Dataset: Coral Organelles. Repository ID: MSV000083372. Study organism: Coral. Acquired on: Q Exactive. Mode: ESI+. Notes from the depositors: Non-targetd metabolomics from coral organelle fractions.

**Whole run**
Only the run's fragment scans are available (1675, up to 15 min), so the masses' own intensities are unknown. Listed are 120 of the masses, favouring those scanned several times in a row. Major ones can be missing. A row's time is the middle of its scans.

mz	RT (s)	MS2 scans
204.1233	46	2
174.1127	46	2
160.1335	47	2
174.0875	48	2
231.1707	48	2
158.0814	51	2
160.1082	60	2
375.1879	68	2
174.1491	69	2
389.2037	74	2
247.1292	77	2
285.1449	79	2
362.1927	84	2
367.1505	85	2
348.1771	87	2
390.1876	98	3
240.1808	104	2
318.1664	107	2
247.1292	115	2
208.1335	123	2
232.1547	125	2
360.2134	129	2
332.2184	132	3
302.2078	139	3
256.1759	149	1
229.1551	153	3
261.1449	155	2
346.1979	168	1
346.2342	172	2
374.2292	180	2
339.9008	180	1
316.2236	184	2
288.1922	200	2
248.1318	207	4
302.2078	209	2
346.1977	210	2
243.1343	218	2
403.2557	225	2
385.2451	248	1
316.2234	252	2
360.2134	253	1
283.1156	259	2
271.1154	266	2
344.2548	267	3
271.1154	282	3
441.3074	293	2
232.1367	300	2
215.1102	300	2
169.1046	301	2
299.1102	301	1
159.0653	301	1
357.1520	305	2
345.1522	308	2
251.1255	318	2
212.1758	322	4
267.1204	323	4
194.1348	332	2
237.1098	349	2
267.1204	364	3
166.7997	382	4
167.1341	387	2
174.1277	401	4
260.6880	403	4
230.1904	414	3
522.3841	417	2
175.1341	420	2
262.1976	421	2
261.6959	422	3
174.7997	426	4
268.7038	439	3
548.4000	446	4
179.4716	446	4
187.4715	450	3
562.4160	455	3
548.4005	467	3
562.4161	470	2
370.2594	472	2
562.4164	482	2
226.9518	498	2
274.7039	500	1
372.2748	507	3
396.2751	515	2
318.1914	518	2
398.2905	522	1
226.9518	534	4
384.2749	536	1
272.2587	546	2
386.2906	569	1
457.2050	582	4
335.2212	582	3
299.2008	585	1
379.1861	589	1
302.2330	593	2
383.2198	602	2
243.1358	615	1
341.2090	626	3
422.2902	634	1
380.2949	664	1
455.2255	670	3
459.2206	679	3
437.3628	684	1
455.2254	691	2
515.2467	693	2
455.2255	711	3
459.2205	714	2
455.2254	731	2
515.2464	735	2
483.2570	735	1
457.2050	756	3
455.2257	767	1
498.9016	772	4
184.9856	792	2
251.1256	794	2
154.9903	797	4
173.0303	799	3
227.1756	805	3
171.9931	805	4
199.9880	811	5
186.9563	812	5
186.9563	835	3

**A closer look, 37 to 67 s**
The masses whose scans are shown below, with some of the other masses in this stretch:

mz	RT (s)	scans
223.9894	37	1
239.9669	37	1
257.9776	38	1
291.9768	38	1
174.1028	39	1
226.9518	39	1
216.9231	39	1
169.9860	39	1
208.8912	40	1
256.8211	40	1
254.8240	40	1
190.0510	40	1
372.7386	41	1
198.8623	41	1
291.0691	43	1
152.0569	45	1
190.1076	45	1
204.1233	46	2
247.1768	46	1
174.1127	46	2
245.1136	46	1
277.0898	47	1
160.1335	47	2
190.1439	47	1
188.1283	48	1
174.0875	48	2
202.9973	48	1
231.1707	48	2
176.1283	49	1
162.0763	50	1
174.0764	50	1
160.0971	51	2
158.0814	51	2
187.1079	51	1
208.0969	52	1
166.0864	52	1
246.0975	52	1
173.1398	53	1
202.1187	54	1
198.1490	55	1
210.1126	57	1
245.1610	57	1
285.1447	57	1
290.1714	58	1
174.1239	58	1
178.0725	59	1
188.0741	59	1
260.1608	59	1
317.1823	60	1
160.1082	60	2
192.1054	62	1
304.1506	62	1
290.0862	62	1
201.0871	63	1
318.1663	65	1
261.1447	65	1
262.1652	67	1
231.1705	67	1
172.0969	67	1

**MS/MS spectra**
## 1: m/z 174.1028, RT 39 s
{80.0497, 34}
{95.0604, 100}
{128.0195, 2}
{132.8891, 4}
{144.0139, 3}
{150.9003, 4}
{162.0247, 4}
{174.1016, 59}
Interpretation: The ion is C10H12N3+.
Peaks:
174.1016 precursor
95.0604 C5H7N2+ (C5H5N lost)
80.0497 C5H6N+ (C5H6N2 lost)

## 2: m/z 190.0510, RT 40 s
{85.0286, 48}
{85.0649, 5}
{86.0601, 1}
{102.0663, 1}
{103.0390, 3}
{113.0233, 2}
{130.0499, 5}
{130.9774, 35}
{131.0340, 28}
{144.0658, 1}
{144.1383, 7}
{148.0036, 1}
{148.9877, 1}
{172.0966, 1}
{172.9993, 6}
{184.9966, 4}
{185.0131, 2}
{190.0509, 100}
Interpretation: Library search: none. No confident formula. Mass differences fit C3H9N to 130.9774.

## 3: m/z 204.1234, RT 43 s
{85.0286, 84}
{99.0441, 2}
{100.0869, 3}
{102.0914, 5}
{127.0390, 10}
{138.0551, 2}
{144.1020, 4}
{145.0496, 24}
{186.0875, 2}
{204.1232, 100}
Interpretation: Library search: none. Formula candidates: C9H18NO4+ 0.83. Assuming C9H18NO4+: fragment formulas: 145.0496 C6H9O4+, 144.1020 C7H14NO2+, 127.0390 C6H7O3+, 102.0914 C5H12NO+, 85.0286 C4H5O2+. Mass differences fit C3H9N to 145.0496.

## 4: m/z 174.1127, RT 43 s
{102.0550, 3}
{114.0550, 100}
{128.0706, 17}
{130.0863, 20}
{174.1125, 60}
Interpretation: Likely formula C8H15NO3 ([M+H]+, ion C8H16NO3+).
Ranked candidates for C8H15NO3 [M+H]+:
CC(=O)CC(C)NC(C)C(=O)O 0.32
CC(O)C(NC1CCC1)C(=O)O (in silico) 0.05
not listed 0.63
Peaks:
174.1125 precursor
130.0863 C6H12NO2+ (C2H4O lost)
128.0706 C6H10NO2+ (C2H6O lost)
114.0550 C5H8NO2+ (C3H8O lost)

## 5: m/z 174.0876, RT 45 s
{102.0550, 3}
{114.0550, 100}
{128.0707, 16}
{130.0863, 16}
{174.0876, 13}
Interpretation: Likely formula C6H11N3O3 ([M+H]+, ion C6H12N3O3+).
Ranked candidates for C6H11N3O3 [M+H]+:
2-oxoarginine, N=C(N)NCCCC(=O)C(=O)O 0.34
not listed 0.66
Peaks:
174.0876 precursor
114.0550 C5H8NO2+ (CH4N2O lost)

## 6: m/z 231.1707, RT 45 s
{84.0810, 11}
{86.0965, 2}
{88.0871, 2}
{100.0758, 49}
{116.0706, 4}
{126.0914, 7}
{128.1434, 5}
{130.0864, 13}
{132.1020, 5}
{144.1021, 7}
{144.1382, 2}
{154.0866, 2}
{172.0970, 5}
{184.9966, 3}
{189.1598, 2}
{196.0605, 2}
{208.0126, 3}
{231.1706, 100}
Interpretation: Likely formula C11H22N2O3 ([M+H]+, ion C11H23N2O3+).
Peaks:
231.1706 precursor
189.1598 C9H21N2O2+ (C2H2O lost)
172.0970 C8H14NO3+ (C3H9N lost)
144.1382 C8H18NO+ (C3H5NO2 lost)
144.1021 C7H14NO2+ (C4H9NO lost)
132.1020 C6H14NO2+ (C5H9NO lost)
130.0864 C6H12NO2+
128.1434 C8H18N+
126.0914 C7H12NO+
116.0706 C5H10NO2+
100.0758 C5H10NO+
86.0965 C5H12N+
84.0810 C5H10N+

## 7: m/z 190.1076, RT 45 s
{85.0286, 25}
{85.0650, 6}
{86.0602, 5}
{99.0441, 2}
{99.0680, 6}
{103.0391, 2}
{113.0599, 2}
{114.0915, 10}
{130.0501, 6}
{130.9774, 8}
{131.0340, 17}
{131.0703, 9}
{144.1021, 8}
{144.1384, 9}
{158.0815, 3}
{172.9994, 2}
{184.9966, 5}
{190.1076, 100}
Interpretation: The ion is C8H16NO4+.
Peaks:
190.1076 precursor
158.0815 C7H12NO3+ (CH4O lost)
144.1021 C7H14NO2+ (CH2O2 lost)
131.0703 C6H11O3+ (C2H5NO lost)
131.0340 C5H7O4+ (C3H9N lost)
130.0501 C5H8NO3+ (C3H8O lost)
114.0915 C6H12NO+ (C2H4O3 lost)
113.0599 C6H9O2+ (C2H7NO2 lost)
103.0391 C4H7O3+ (C4H9NO lost)
99.0441 C5H7O2+ (C3H9NO2 lost)
86.0602 C4H8NO+
85.0650 C5H9O+
85.0286 C4H5O2+

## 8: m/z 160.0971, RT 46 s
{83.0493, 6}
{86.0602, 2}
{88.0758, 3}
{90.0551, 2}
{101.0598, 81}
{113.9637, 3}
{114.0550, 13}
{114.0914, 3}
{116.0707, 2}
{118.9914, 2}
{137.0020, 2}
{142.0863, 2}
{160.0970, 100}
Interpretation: C2:0 N-Acyl 5-aminovaleric acid, C7H13NO3, [M+H]+, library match (level 2). SMILES CC(=O)NCCCCC(=O)O.
Peaks:
160.0970 precursor
142.0863 C7H12NO2+ (H2O lost)
116.0707 C5H10NO2+ (C2H4O lost)
114.0914 C6H12NO+ (CH2O2 lost)
114.0550 C5H8NO2+ (C2H6O lost)
101.0598 C5H9O2+ (C2H5NO lost)
90.0551 C3H8NO2+ (C4H6O lost)
88.0758 C4H10NO+ (C3H4O2 lost)
86.0602 C4H8NO+ (C3H6O2 lost)
83.0493 C5H7O+ (C2H7NO2 lost)

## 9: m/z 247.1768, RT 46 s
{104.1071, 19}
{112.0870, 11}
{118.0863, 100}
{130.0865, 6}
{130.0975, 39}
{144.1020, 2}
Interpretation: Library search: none. Formula candidates: C10H23N4O3+ 0.75. The first would be C10H22N4O3 as [M+H]+. Assuming C10H23N4O3+: fragments: 130.0975 C5H12N3O+, 130.0865 C6H12NO2+, 118.0863 C5H12NO2+, 112.0870 C5H10N3+, 104.1071 C5H14NO+.

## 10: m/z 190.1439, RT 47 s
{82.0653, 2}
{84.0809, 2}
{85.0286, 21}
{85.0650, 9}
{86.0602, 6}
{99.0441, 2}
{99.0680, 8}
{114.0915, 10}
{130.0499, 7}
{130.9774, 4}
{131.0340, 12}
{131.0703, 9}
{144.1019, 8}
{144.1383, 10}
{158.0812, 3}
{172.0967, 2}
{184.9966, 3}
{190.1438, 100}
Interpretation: Likely formula C9H19NO3 ([M+H]+, ion C9H20NO3+).
Peaks:
190.1438 precursor
144.1383 C8H18NO+ (CH2O2 lost)
144.1019 C7H14NO2+ (C2H6O lost)
131.0703 C6H11O3+ (C3H9N lost)
114.0915 C6H12NO+ (C3H8O2 lost)
99.0441 C5H7O2+
86.0602 C4H8NO+
85.0650 C5H9O+
85.0286 C4H5O2+
84.0809 C5H10N+
82.0653 C5H8N+

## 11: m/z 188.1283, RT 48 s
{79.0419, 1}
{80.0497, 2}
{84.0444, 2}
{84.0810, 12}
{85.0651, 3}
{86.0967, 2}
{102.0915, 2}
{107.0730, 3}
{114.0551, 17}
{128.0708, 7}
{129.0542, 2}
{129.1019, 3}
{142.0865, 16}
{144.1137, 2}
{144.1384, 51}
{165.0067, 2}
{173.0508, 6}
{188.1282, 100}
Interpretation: The ion is C9H18NO3+.
Peaks:
188.1282 precursor
144.1384 C8H18NO+ (CO2 lost)
142.0865 C7H12NO2+ (C2H6O lost)
129.0542 C6H9O3+ (C3H9N lost)
128.0708 C6H10NO2+ (C3H8O lost)
114.0551 C5H8NO2+ (C4H10O lost)
86.0967 C5H12N+
85.0651 C5H9O+
84.0810 C5H10N+
80.0497 C5H6N+

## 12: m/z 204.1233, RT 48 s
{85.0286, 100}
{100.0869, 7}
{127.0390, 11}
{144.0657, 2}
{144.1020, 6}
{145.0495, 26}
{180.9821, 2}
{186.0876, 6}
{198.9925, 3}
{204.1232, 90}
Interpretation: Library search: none. Formula candidates: C9H18NO4+ 0.87. Assuming C9H18NO4+: fragment formulas: 145.0495 C6H9O4+, 144.1020 C7H14NO2+, 127.0390 C6H7O3+, 85.0286 C4H5O2+. Mass differences fit C3H9N to 145.0495.

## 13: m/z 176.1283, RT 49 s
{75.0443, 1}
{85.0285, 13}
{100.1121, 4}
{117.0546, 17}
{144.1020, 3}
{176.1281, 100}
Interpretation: The ion is C8H18NO3+.
Ranked candidates for C8H18NO3 [M]+:
[(2R)-2-hydroxy-4-methoxy-4-oxobutyl]-trimethylazanium, COC(=O)CC(O)C[N+](C)(C)C 0.10
(3-carboxy-2-methoxypropyl)-trimethylazanium, COC(CC(=O)O)C[N+](C)(C)C 0.03
not listed 0.87
Peaks:
176.1281 precursor
144.1020 C7H14NO2+ (CH4O lost)
117.0546 C5H9O3+ (C3H9N lost)
100.1121 C6H14N+ (C2H4O3 lost)
85.0285 C4H5O2+
75.0443 C3H7O2+

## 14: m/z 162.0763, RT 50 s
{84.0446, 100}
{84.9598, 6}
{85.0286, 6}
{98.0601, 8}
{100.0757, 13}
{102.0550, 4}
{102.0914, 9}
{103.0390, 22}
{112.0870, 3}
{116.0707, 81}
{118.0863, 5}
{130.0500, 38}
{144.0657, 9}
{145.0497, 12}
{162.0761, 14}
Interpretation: [M+H]+, C6H11NO4, COC(=O)CCC(N)C(=O)O, Glutamic acid gamma methyl ester [level 2].
Peaks:
162.0761 precursor
145.0497 C6H9O4+ (NH3 lost)
144.0657 C6H10NO3+ (H2O lost)
130.0500 C5H8NO3+ (CH4O lost)
116.0707 C5H10NO2+ (CH2O2 lost)
103.0390 C4H7O3+ (C2H5NO lost)
102.0550 C4H8NO2+ (C2H4O2 lost)
98.0601 C5H8NO+ (CH2O2 + H2O lost)
85.0286 C4H5O2+ (C2H7NO2 lost)
84.0446 C4H6NO+ (C2H6O3 lost)

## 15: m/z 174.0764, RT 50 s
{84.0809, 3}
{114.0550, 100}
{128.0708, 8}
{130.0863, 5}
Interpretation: Likely formula C7H11NO4 ([M+H]+, ion C7H12NO4+). Likely class: Carboxylic acids and derivatives.
Peaks:
130.0863 C6H12NO2+ (CO2 lost)
128.0708 C6H10NO2+ (CH2O2 lost)
114.0550 C5H8NO2+ (C2H4O2 lost)

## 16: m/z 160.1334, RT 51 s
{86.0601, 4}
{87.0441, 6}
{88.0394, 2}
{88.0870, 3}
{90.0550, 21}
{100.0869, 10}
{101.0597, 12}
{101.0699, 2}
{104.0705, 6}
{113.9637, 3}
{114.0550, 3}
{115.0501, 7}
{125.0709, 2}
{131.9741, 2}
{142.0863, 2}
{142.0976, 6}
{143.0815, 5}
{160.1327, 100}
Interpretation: The ion is C8H18NO2+.
Peaks:
160.1327 precursor
104.0705 C4H10NO2+ (C4H8 lost)
101.0597 C5H9O2+ (C3H9N lost)
90.0550 C3H8NO2+ (C5H10 lost)
88.0394 C3H6NO2+ (C5H12 lost)
87.0441 C4H7O2+ (C4H11N lost)
86.0601 C4H8NO+ (C4H10O lost)

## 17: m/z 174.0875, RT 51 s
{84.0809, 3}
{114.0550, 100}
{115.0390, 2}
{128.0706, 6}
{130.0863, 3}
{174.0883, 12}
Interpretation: Likely formula C6H11N3O3 ([M+H]+, ion C6H12N3O3+).
Ranked candidates for C6H11N3O3 [M+H]+:
2-oxoarginine, N=C(N)NCCCC(=O)C(=O)O 0.34
not listed 0.66
Peaks:
174.0883 precursor
114.0550 C5H8NO2+ (CH4N2O lost)

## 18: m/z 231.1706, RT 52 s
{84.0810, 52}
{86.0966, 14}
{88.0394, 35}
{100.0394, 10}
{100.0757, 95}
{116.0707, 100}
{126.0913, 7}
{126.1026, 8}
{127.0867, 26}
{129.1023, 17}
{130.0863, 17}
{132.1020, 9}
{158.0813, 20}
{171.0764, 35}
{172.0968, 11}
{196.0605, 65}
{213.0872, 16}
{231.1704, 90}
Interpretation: Likely formula C11H22N2O3 ([M+H]+, ion C11H23N2O3+). Likely class: Carboxylic acids and derivatives.
Peaks:
231.1704 precursor
172.0968 C8H14NO3+ (C3H9N lost)
158.0813 C7H12NO3+ (C4H11N lost)
132.1020 C6H14NO2+ (C5H9NO lost)
130.0863 C6H12NO2+
129.1023 C6H13N2O+
127.0867 C6H11N2O+
126.0913 C7H12NO+
116.0707 C5H10NO2+
100.0757 C5H10NO+
100.0394 C4H6NO2+
88.0394 C3H6NO2+
86.0966 C5H12N+
84.0810 C5H10N+

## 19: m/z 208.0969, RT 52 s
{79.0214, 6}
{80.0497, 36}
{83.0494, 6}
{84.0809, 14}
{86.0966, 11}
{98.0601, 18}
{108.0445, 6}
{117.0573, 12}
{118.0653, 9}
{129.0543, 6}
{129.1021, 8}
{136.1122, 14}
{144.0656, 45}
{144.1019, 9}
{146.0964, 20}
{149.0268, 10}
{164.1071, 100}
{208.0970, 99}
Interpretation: The ion is C11H14NO3+.
Peaks:
208.0970 precursor
164.1071 C10H14NO+ (CO2 lost)
146.0964 C10H12N+ (CH2O3 lost)
144.0656 C6H10NO3+ (C5H4 lost)
136.1122 C9H14N+ (C2O3 lost)
129.0543 C6H9O3+ (C5H5N lost)
118.0653 C8H8N+ (C3H6O3 lost)
117.0573 C8H7N+•
108.0445 C6H6NO+
98.0601 C5H8NO+
84.0809 C5H10N+
83.0494 C5H7O+
80.0497 C5H6N+

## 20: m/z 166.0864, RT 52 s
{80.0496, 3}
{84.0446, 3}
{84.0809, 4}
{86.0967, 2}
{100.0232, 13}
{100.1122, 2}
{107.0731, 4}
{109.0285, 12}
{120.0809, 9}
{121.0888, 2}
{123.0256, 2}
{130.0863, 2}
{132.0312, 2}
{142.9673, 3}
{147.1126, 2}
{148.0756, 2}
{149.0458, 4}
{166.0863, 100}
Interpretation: The ion is C9H12NO2+. Possibly formed in the source.
Peaks:
166.0863 precursor
148.0756 C9H10NO+ (H2O lost)
121.0888 C8H11N+•
120.0809 C8H10N+ (CH2O2 lost)
109.0285 C6H5O2+ (C3H7N lost)
107.0731 C7H9N+•
84.0809 C5H10N+ (C4H2O2 lost)
84.0446 C4H6NO+ (C5H6O lost)
80.0496 C5H6N+ (C4H6O2 lost)

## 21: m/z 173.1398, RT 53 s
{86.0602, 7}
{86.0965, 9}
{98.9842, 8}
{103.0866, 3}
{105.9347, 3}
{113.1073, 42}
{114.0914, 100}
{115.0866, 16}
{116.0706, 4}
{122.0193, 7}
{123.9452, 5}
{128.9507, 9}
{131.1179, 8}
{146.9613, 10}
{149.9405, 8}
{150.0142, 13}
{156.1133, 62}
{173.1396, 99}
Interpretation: [M+H]+ of C7H16N4O, probably Acetylagmatine, CC(=O)NCCCCNC(=N)N. Likely class: Carboxylic acids and derivatives.
Ranked candidates for C7H16N4O [M+H]+:
Acetylagmatine, CC(=O)NCCCCNC(=N)N 0.77
not listed 0.23
Peaks:
173.1396 precursor
156.1133 C7H14N3O+ (NH3 lost)
131.1179 C6H15N2O+ (CH2N2 lost)
115.0866 C5H11N2O+ (C2H6N2 lost)
114.0914 C6H12NO+ (CH5N3 lost)
113.1073 C6H13N2+ (CH4N2O lost)
86.0965 C5H12N+ (C2H5N3O lost)
86.0602 C4H8NO+ (C3H9N3 lost)

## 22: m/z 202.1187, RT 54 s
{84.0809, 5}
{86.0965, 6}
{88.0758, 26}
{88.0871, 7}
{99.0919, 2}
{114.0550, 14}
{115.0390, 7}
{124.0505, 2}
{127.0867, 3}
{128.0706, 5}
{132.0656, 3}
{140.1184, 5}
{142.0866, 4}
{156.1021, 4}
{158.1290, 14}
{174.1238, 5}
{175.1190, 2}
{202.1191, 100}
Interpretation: Likely formula C8H15N3O3 ([M+H]+, ion C8H16N3O3+).
Ranked candidates for C8H15N3O3 [M+H]+:
5-(3,3'-dimethylguanidino)-2-oxopentanoate, CN=C(NC)NCCCC(=O)C(=O)O 0.35
2-Oxo-5-(3,3-dimethylguanidine-1-yl)pentanoic acid, CN(C)C(N)=NCCCC(=O)C(=O)O 0.04
not listed 0.61
Peaks:
202.1191 precursor
174.1238 C7H16N3O2+ (CO lost)
158.1290 C7H16N3O+ (CO2 lost)
142.0866 C7H12NO2+ (CH4N2O lost)
140.1184 C7H14N3+ (CH2O3 lost)
132.0656 C5H10NO3+ (C3H6N2 lost)
128.0706 C6H10NO2+ (C2H6N2O lost)
127.0867 C6H11N2O+ (C2H5NO2 lost)
124.0505 C5H6N3O+
115.0390 C5H7O3+ (C3H9N3 lost)
114.0550 C5H8NO2+ (C3H8N2O lost)
99.0919 C5H11N2+
88.0871 C3H10N3+
88.0758 C4H10NO+
86.0965 C5H12N+
84.0809 C5H10N+

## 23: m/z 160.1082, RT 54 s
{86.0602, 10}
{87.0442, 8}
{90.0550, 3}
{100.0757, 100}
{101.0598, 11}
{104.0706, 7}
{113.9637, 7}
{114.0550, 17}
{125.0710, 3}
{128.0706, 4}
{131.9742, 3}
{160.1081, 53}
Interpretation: Likely formula C6H13N3O2 ([M+H]+, ion C6H14N3O2+).
Peaks:
160.1081 precursor
114.0550 C5H8NO2+ (CH6N2 lost)
104.0706 C4H10NO2+ (C2H4N2 lost)
101.0598 C5H9O2+ (CH5N3 lost)
100.0757 C5H10NO+ (CH4N2O lost)
87.0442 C4H7O2+ (C2H7N3 lost)
86.0602 C4H8NO+ (C2H6N2O lost)

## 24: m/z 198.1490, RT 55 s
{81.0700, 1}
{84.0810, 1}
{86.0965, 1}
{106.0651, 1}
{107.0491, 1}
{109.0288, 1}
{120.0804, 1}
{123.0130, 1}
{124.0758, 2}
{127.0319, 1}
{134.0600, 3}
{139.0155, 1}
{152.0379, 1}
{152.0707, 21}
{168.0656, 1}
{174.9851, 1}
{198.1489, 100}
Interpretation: Ion formula probably C11H20NO2+.

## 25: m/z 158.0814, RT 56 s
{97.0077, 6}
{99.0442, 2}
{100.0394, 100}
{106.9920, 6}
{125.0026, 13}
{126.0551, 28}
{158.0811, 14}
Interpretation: The ion is C7H12NO3+.
Peaks:
158.0811 precursor
126.0551 C6H8NO2+ (CH4O lost)
100.0394 C4H6NO2+ (C3H6O lost)

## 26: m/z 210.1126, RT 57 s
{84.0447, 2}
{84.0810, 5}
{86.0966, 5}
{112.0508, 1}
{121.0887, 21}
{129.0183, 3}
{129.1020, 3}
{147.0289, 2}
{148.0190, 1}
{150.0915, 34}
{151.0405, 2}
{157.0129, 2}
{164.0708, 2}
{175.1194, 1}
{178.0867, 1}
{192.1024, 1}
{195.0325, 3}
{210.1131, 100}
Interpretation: The ion is C11H16NO3+.
Peaks:
210.1131 precursor
192.1024 C11H14NO2+ (H2O lost)
164.0708 C9H10NO2+ (C2H6O lost)
150.0915 C9H12NO+ (C2H4O2 lost)
121.0887 C8H11N+•
86.0966 C5H12N+
84.0810 C5H10N+
84.0447 C4H6NO+

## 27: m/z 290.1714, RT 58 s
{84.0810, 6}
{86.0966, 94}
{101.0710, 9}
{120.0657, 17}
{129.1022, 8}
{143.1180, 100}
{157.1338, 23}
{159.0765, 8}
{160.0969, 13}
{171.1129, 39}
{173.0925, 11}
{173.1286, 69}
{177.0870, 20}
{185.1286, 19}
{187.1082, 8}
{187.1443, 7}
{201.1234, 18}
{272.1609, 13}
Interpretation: Likely formula C12H23N3O5 ([M+H]+, ion C12H24N3O5+).
Peaks:
272.1609 C12H22N3O4+ (H2O lost)
201.1234 C9H17N2O3+ (C3H7NO2 lost)
187.1443 C9H19N2O2+
187.1082 C8H15N2O3+
185.1286 C9H17N2O2+
177.0870 C6H13N2O4+
173.1286 C8H17N2O2+
173.0925 C7H13N2O3+
171.1129 C8H15N2O2+
160.0969 C7H14NO3+
159.0765 C6H11N2O3+
157.1338 C8H17N2O+
143.1180 C7H15N2O+
129.1022 C6H13N2O+
120.0657 C4H10NO3+
101.0710 C4H9N2O+
86.0966 C5H12N+
84.0810 C5H10N+

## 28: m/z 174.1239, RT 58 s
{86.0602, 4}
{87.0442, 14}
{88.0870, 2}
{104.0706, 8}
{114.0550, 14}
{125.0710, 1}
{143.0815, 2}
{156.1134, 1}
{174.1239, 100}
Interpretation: The ion is C7H16N3O2+.
Peaks:
174.1239 precursor
156.1134 C7H14N3O+ (H2O lost)
143.0815 C6H11N2O2+ (CH5N lost)
125.0710 C6H9N2O+
114.0550 C5H8NO2+ (C2H8N2 lost)
104.0706 C4H10NO2+ (C3H6N2 lost)
88.0870 C3H10N3+ (C4H6O2 lost)
87.0442 C4H7O2+ (C3H9N3 lost)
86.0602 C4H8NO+ (C3H8N2O lost)

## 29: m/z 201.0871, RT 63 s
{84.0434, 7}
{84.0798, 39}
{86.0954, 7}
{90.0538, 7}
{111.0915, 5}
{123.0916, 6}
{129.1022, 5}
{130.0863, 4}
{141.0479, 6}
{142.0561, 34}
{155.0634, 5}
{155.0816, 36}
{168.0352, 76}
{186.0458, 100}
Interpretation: Ion formula probably C8H13N2O4+. This spectrum alone may not be enough to confirm it.

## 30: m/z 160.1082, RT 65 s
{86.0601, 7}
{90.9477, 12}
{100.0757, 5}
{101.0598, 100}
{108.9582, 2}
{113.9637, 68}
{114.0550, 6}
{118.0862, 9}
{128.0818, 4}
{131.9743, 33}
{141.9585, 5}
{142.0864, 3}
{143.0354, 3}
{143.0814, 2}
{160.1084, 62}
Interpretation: The ion is C6H14N3O2+. A better scan would help confirm this.

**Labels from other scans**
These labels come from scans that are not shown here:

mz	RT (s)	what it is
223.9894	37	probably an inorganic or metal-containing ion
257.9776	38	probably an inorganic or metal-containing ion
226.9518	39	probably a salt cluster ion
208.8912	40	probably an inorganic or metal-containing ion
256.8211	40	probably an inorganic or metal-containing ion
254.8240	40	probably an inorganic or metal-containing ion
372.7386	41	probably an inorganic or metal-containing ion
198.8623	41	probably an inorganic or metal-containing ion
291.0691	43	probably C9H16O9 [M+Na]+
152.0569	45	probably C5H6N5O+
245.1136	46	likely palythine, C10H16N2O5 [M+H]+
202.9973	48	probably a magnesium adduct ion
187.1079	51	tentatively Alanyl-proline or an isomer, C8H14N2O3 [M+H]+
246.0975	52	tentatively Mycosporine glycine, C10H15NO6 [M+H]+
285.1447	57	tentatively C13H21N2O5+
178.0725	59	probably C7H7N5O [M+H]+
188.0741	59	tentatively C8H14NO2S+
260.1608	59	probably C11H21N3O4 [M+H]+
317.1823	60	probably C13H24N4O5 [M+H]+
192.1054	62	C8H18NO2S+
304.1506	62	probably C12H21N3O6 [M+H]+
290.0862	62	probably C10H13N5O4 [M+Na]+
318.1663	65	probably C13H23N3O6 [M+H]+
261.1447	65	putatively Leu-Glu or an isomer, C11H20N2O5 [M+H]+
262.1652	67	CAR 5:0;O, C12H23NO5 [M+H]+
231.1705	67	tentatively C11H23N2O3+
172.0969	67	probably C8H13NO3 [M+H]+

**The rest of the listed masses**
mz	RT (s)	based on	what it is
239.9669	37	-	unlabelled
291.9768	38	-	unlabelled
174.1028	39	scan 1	C10H12N3+
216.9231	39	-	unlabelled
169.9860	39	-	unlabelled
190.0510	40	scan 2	unlabelled
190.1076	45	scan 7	C8H16NO4+
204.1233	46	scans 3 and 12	unlabelled
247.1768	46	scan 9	unlabelled
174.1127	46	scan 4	probably C8H15NO3 [M+H]+
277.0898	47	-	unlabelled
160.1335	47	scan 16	C8H18NO2+
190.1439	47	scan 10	probably C9H19NO3 [M+H]+
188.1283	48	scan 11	C9H18NO3+
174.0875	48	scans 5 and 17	probably C6H11N3O3 [M+H]+
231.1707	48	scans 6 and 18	probably C11H22N2O3 [M+H]+
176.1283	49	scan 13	C8H18NO3+
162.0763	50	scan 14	putatively Glutamic acid gamma methyl ester, C6H11NO4 [M+H]+
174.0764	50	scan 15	probably C7H11NO4 [M+H]+
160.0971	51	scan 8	putatively C2:0 N-Acyl 5-aminovaleric acid, C7H13NO3 [M+H]+
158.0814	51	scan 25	C7H12NO3+
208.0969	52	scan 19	C11H14NO3+
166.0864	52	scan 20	C9H12NO2+
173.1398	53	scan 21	likely Acetylagmatine, C7H16N4O [M+H]+
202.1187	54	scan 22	probably C8H15N3O3 [M+H]+
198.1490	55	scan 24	tentatively C11H20NO2+
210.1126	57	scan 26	C11H16NO3+
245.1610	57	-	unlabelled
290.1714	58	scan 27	probably C12H23N3O5 [M+H]+
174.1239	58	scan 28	C7H16N3O2+
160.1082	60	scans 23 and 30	probably C6H13N3O2 [M+H]+
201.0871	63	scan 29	tentatively C8H13N2O4+